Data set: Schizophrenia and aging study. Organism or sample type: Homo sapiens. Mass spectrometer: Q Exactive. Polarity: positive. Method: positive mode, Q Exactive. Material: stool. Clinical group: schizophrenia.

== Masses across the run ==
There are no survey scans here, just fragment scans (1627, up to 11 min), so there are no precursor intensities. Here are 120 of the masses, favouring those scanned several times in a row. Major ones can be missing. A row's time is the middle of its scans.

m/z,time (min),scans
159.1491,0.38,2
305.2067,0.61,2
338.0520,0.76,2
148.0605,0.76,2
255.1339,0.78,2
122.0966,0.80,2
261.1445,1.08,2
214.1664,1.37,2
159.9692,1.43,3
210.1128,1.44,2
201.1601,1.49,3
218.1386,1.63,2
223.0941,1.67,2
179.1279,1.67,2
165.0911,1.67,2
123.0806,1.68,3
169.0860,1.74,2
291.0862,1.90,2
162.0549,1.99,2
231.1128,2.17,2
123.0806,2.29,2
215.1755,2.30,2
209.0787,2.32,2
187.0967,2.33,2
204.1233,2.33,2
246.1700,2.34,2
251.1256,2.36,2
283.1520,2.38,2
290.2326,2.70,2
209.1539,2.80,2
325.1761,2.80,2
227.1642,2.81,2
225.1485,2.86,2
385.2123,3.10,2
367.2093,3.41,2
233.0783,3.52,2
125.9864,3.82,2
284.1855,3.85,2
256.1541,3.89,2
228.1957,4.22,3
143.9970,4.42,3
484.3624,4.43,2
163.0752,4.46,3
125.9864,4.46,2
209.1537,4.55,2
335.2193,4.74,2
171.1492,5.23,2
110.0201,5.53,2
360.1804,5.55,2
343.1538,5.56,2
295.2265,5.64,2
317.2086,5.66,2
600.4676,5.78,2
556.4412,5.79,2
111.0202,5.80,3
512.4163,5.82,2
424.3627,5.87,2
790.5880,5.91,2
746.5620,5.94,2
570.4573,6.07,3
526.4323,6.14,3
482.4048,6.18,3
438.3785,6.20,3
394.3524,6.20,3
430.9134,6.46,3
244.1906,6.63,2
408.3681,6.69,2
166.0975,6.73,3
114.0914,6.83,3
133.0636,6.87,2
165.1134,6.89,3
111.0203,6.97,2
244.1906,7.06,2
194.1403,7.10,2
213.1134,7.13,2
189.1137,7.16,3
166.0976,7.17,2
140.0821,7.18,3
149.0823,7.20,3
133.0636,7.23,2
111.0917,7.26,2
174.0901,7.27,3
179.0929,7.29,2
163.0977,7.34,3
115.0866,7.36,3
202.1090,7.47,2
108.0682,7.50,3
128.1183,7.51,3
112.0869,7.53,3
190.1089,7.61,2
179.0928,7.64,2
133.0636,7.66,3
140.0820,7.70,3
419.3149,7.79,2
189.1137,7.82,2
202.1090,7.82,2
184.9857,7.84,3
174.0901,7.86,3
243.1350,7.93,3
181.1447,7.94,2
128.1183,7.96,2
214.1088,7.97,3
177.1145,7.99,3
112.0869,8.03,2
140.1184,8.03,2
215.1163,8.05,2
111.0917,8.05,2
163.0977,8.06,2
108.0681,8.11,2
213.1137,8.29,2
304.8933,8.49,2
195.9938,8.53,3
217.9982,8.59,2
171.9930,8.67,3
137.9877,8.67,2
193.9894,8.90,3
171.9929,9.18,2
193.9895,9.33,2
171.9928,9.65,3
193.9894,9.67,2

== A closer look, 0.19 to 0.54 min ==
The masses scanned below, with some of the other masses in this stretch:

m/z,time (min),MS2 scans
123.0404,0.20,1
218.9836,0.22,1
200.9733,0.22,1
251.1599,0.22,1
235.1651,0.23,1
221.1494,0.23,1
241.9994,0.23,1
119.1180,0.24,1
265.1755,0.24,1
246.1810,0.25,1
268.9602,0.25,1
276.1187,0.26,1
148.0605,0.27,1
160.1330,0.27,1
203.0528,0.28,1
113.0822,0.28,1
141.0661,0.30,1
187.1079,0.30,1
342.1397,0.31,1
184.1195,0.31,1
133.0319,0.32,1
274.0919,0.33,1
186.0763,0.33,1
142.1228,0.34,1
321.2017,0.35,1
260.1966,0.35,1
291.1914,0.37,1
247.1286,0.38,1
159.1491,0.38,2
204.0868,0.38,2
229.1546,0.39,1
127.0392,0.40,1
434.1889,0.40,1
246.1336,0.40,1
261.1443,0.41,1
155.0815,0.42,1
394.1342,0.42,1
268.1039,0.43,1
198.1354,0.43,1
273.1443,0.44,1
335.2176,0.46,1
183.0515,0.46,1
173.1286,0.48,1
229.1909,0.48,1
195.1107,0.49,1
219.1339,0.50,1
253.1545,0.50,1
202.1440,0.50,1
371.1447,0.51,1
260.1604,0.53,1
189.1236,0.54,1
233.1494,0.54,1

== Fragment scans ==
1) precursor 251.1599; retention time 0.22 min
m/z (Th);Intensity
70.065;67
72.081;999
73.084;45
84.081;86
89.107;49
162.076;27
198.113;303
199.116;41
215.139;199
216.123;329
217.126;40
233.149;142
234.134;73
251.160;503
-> Fragment formulas: 216.123 C10H18NO4+, 215.139 C10H19N2O3+, 198.113 C10H16NO3+, 72.081 C4H10N+. C10H23N2O5+; most likely C10H22N2O5 as [M+H]+. No structure assigned. (p = 0.99). Class: Organooxygen compounds.
Ranked candidates for C10H22N2O5 [M+H]+: NCCCCNCC(=O)C(O)C(O)C(O)CO (in silico) 0.05 | NCCCCNC1C(O)OC(CO)C(O)C1O (in silico) 0.04 | NCCCCNCC1(O)OC(CO)C(O)C1O (in silico) 0.04 | NCCCCNC(C=O)C(O)C(O)C(O)CO (in silico) 0.03 | other 0.84

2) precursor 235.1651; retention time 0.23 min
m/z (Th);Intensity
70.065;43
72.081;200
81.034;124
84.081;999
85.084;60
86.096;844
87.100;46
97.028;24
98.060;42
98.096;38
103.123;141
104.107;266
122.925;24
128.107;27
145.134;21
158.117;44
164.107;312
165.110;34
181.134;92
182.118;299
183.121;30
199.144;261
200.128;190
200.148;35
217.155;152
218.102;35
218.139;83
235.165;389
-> Ion formula C10H23N2O4+; adduct and structure open. (p = 1.00)

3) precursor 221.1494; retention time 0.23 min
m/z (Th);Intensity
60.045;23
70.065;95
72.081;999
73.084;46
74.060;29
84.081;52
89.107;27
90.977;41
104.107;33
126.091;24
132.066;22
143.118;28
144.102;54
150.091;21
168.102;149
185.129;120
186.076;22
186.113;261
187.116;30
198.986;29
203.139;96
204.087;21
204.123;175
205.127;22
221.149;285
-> C9H21N2O4+; most likely C9H20N2O4 as [M+H]+. No structure assigned. (p = 0.98). Class: Organooxygen compounds.
Ranked candidates for C9H20N2O4 [M+H]+: NCCCCNCC(=O)C(O)C(O)CO (in silico) 0.18 | 2-(4-aminobutylamino)oxane-3,4,5-triol, NCCCCNC1OCC(O)C(O)C1O 0.07 | other 0.75

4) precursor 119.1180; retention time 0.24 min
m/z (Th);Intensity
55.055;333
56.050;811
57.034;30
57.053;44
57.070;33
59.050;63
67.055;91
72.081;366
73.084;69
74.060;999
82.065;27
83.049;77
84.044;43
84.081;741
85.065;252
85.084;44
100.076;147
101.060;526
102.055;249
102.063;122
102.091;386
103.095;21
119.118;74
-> Neutral losses: NH3 to 102.091, H2O + NH3 to 84.081, C2H7N to 74.060. Tentative composition C5H15N2O+. This ion alone may not settle the call. (p = 0.60)

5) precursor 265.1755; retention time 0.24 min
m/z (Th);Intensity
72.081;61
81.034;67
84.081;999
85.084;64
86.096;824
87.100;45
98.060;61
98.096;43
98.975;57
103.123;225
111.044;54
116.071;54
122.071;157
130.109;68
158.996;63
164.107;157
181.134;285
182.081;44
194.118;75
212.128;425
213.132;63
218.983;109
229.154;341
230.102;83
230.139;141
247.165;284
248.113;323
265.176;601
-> Fragments: 86.096 C5H12N+, 84.081 C5H10N+. C11H25N2O5+; most likely C11H24N2O5 as [M+H]+. No structure assigned. (p = 0.96). Class: Organooxygen compounds.
Ranked candidates for C11H24N2O5 [M+H]+: NCCCCCNCC(=O)C(O)C(O)C(O)CO (in silico) 0.13 | NCCCCCNC(C=O)C(O)C(O)C(O)CO (in silico) 0.03 | other 0.84

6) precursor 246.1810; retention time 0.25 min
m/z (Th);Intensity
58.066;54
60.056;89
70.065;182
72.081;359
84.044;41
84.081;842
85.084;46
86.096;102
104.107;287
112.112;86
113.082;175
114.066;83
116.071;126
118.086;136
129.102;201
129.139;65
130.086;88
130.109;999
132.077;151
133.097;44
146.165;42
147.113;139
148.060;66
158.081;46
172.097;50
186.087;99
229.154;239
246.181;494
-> Neutral losses: NH3 to 229.154. C11H24N3O3+; most likely C11H23N3O3 as [M+H]+. No structure assigned. (p = 0.96) Class: Carboxylic acids and derivatives.

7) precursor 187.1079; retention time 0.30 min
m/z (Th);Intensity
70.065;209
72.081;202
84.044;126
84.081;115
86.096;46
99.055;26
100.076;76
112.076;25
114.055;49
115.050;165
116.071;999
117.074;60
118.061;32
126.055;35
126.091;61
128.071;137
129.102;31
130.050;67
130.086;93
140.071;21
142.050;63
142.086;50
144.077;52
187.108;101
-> Peaks explained: 128.071 C6H10NO2+, 116.071 C5H10NO2+, 115.050 C4H7N2O2+, 84.044 C4H6NO+, 72.081 C4H10N+, 70.065 C4H8N+. C8H15N2O3+; most likely C8H14N2O3 as [M+H]+. No structure assigned. (p = 0.98). Class: Carboxylic acids and derivatives.
Ranked candidates for C8H14N2O3 [M+H]+: Alanyl-proline, CC(N)C(=O)N1CCCC1C(=O)O 0.47 | 1-[2-(methylamino)acetyl]pyrrolidine-2-carboxylic acid, CNCC(=O)N1CCCC1C(=O)O 0.04 | other 0.49

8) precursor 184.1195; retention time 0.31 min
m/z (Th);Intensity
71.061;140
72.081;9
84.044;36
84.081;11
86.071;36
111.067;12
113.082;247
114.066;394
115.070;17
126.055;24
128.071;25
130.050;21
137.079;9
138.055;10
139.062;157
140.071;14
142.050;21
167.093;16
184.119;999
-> C7H14N5O+; most likely C7H13N5O as [M+H]+. No structure assigned. (p = 0.96)

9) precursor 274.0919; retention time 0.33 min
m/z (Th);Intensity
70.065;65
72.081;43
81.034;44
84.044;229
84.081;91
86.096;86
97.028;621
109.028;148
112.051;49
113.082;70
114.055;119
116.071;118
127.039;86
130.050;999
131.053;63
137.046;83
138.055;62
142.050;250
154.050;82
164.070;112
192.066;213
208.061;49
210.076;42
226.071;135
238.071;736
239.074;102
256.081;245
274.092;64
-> Ion formula C11H16NO7+; adduct and structure open. (p = 0.99). Class: Carboxylic acids and derivatives.
Ranked candidates for C11H17NO8 [M+H-H2O]+: N-Fructosyl pyroglutamate, O=C(O)C1CCC(=O)N1CC1(O)OC(CO)C(O)C1O 0.12 | O=C(O)C1CCC(=O)N1CC1(O)OCC(O)C(O)C1O 0.07 | O=C(CN1C(=O)CCC1C(=O)O)C(O)C(O)C(O)CO 0.04 | other 0.77

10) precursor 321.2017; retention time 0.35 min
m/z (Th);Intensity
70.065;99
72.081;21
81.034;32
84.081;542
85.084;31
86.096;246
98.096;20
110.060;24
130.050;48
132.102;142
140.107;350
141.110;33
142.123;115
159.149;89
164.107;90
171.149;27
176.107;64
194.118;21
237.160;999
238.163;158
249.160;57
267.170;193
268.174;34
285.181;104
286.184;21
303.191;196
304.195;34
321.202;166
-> C14H29N2O6+; most likely C14H28N2O6 as [M+H]+. No structure assigned. (p = 0.97).
Ranked candidates for C14H28N2O6 [M+H]+: CCC(=O)NCCCCCNCC(=O)C(O)C(O)C(O)CO (in silico) 0.20 | other 0.80

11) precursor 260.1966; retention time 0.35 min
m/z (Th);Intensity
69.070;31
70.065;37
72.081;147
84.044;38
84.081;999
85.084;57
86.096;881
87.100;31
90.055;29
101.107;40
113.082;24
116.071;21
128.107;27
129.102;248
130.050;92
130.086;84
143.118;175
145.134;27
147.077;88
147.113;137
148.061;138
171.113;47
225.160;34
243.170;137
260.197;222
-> Assigned ions: 143.118 C7H15N2O+, 129.102 C6H13N2O+, 86.096 C5H12N+, 84.081 C5H10N+. C12H26N3O3+; most likely C12H25N3O3 as [M+H]+. No structure assigned. (p = 0.97). Class: Carboxylic acids and derivatives.
Ranked candidates for C12H25N3O3 [M+H]+: isoleucyl-lysine, CCC(C)C(N)C(=O)NC(CCCCN)C(=O)O 0.17 | leucyllysine, CC(C)CC(N)C(=O)NC(CCCCN)C(=O)O 0.10 | H-Lys-Leu-OH, CC(C)CC(NC(=O)C(N)CCCCN)C(=O)O 0.04 | Lysyl-Isoleucine, CCC(C)C(NC(=O)C(N)CCCCN)C(=O)O 0.04 | other 0.65

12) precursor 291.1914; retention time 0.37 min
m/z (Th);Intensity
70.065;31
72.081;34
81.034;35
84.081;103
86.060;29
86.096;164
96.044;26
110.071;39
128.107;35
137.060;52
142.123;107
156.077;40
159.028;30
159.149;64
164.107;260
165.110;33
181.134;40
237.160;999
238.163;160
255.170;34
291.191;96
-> Tentative composition C13H27N2O5+. (p = 0.51).
Ranked candidates for C13H26N2O5 [M+H]+: CCC(=O)NCCCCCNCC(=O)C(O)C(O)CO (in silico) 0.13 | other 0.87

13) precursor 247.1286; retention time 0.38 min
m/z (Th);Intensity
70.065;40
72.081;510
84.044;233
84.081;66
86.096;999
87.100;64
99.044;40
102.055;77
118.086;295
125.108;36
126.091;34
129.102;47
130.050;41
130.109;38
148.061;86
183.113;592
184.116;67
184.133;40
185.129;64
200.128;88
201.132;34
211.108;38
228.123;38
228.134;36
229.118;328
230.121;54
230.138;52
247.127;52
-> Peaks explained: 229.118 C10H17N2O4+, 183.113 C9H15N2O2+, 118.086 C5H12NO2+, 86.096 C5H12N+, 84.044 C4H6NO+, 72.081 C4H10N+. C10H19N2O5+; most likely C10H18N2O5 as [M+H]+. No structure assigned. (p = 0.99). Class: Carboxylic acids and derivatives.
Ranked candidates for C10H18N2O5 [M+H]+: H-glu-val-oh, CC(C)C(NC(=O)C(N)CCC(=O)O)C(=O)O 0.49 | gamma-glutamylvaline, CC(C)C(NC(=O)CCC(N)C(=O)O)C(=O)O 0.09 | other 0.42

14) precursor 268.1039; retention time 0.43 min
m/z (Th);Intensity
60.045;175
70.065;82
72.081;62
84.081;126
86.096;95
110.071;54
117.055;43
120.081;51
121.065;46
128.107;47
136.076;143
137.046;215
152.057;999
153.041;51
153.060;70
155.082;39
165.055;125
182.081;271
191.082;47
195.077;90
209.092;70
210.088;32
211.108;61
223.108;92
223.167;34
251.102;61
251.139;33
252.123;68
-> Fragments: 152.057 C5H6N5O+, 137.046 C5H5N4O+. C10H14N5O4+; most likely C10H13N5O4 as [M+H]+. No structure assigned. (p = 0.96). Class: Purine nucleosides.
Ranked candidates for C10H13N5O4 [M+H]+: 2'-Deoxyguanosine, N=c1nc(O)c2ncn(C3CC(O)C(CO)O3)c2[nH]1 0.20 | Nc1nc2nn(C3CC(O)C(CO)O3)cc2c(=O)[nH]1 0.06 | O=c1[nH]c(NC2CC(O)C(CO)O2)nc2nc[nH]c12 0.05 | other 0.69

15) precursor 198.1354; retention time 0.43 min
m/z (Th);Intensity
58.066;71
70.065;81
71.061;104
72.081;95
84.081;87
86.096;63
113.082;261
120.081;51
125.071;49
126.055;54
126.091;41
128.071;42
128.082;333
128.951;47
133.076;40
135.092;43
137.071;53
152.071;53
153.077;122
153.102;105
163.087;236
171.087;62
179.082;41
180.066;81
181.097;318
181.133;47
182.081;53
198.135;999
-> Neutral losses: C2H7N to 153.077. Tentative composition C8H16N5O+. This ion alone may not settle the call. (p = 0.87)

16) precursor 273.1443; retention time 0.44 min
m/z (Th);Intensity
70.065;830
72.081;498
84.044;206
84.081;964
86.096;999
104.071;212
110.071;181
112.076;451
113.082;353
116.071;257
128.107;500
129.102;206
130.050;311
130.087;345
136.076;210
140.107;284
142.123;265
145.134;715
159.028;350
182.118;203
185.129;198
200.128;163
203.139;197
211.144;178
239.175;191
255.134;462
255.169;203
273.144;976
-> C12H21N2O5+; most likely C12H20N2O5 as [M+H]+. No structure assigned. (p = 0.91) Class: Carboxylic acids and derivatives.

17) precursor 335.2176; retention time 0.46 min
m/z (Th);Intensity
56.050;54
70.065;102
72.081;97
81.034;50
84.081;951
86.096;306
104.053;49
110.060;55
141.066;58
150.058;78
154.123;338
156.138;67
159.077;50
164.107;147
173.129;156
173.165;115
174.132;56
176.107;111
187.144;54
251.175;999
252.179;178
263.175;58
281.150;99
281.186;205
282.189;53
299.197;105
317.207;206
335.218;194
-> Assigned ions: 251.175 C14H23N2O2+, 154.123 C9H16NO+, 84.081 C5H10N+. C15H31N2O6+; most likely C15H30N2O6 as [M+H]+. No structure assigned. (p = 0.96).
Ranked candidates for C15H30N2O6 [M+H]+: CCCC(=O)NCCCCCNCC(=O)C(O)C(O)C(O)CO (in silico) 0.11 | other 0.89

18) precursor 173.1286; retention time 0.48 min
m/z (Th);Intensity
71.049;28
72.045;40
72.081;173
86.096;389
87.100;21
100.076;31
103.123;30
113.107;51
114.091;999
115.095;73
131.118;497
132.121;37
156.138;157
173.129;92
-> Peaks explained: 131.118 C6H15N2O+, 114.091 C6H12NO+, 86.096 C5H12N+, 72.081 C4H10N+. Ion formula C8H17N2O2+; adduct and structure open. May be an in-source fragment. (p = 1.00)

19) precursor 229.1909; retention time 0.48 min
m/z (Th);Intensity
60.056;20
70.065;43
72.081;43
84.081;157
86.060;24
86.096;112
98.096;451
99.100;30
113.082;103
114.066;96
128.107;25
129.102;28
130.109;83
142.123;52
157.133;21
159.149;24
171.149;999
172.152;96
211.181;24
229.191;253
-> C12H25N2O2+; most likely C12H24N2O2 as [M+H]+. No structure assigned. (p = 0.96)

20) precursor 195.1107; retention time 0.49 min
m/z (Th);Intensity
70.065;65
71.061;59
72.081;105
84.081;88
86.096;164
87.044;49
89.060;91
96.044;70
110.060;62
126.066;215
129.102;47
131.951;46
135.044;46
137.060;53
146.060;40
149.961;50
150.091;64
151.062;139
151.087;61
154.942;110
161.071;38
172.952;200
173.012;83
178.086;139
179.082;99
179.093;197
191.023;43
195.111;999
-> Ion formula C8H16N2NaO2+; adduct and structure open. This ion alone may not settle the call.

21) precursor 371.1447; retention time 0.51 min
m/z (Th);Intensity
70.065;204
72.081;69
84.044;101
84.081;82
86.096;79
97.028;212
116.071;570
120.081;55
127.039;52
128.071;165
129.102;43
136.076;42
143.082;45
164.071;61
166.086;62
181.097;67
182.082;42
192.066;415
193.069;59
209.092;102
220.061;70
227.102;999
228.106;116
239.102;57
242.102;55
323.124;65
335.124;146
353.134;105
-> Ion formula C16H23N2O8+; adduct and structure open. (p = 1.00)

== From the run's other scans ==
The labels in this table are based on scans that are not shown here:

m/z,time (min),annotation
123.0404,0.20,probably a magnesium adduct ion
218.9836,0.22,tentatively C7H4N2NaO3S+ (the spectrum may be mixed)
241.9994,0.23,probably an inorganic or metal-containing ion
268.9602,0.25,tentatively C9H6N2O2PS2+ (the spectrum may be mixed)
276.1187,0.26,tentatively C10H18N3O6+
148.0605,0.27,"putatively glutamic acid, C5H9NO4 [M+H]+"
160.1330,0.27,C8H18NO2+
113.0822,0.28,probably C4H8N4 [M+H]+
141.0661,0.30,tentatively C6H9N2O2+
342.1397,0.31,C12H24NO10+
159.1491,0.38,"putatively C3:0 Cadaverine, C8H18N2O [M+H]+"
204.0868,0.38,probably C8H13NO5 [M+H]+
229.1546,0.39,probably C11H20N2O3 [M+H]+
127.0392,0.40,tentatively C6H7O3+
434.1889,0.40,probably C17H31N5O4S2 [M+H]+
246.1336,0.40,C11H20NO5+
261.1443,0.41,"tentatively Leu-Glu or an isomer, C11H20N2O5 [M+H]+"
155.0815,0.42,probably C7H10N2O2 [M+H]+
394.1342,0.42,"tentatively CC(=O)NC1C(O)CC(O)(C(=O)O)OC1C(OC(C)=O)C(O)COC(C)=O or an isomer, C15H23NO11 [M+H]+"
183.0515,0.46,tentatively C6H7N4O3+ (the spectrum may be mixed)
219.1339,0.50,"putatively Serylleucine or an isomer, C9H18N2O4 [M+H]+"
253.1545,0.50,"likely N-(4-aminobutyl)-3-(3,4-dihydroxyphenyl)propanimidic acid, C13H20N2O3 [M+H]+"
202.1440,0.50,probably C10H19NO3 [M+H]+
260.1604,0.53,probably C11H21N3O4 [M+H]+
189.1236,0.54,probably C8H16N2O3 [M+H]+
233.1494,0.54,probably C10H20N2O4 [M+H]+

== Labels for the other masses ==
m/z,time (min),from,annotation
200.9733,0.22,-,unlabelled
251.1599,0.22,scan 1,probably C10H22N2O5 [M+H]+
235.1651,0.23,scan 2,C10H23N2O4+
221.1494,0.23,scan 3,probably C9H20N2O4 [M+H]+
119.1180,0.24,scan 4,tentatively C5H15N2O+
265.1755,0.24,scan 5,probably C11H24N2O5 [M+H]+
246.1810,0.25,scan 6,probably C11H23N3O3 [M+H]+
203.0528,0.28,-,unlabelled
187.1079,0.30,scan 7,probably C8H14N2O3 [M+H]+
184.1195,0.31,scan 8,probably C7H13N5O [M+H]+
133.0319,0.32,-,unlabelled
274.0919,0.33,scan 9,C11H16NO7+
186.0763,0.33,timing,probably [M+H-H2O]+ of the molecule that gives 204.0868 (C8H13NO5)
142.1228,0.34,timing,probably [M+H-NH3]+ of the molecule that gives 159.1491 (putatively C3:0 Cadaverine)
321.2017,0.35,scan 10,probably C14H28N2O6 [M+H]+
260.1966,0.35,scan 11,probably C12H25N3O3 [M+H]+
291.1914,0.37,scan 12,tentatively C13H27N2O5+
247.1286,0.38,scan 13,probably C10H18N2O5 [M+H]+
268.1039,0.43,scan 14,probably C10H13N5O4 [M+H]+
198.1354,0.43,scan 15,tentatively C8H16N5O+
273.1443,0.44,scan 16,probably C12H20N2O5 [M+H]+
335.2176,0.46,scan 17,probably C15H30N2O6 [M+H]+
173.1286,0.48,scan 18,C8H17N2O2+
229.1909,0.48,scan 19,probably C12H24N2O2 [M+H]+
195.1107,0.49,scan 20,probably C8H16N2NaO2+
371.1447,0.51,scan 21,C16H23N2O8+

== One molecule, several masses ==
- At 0.38 min, 2 masses probably come from one molecule, putatively C3:0 Cadaverine (C8H18N2O): 159.1491 [M+H]+ and 142.1228 [M+H-NH3]+.
- At 0.38 min, 2 masses probably come from one molecule, C8H13NO5: 204.0868 [M+H]+ and 186.0763 [M+H-H2O]+.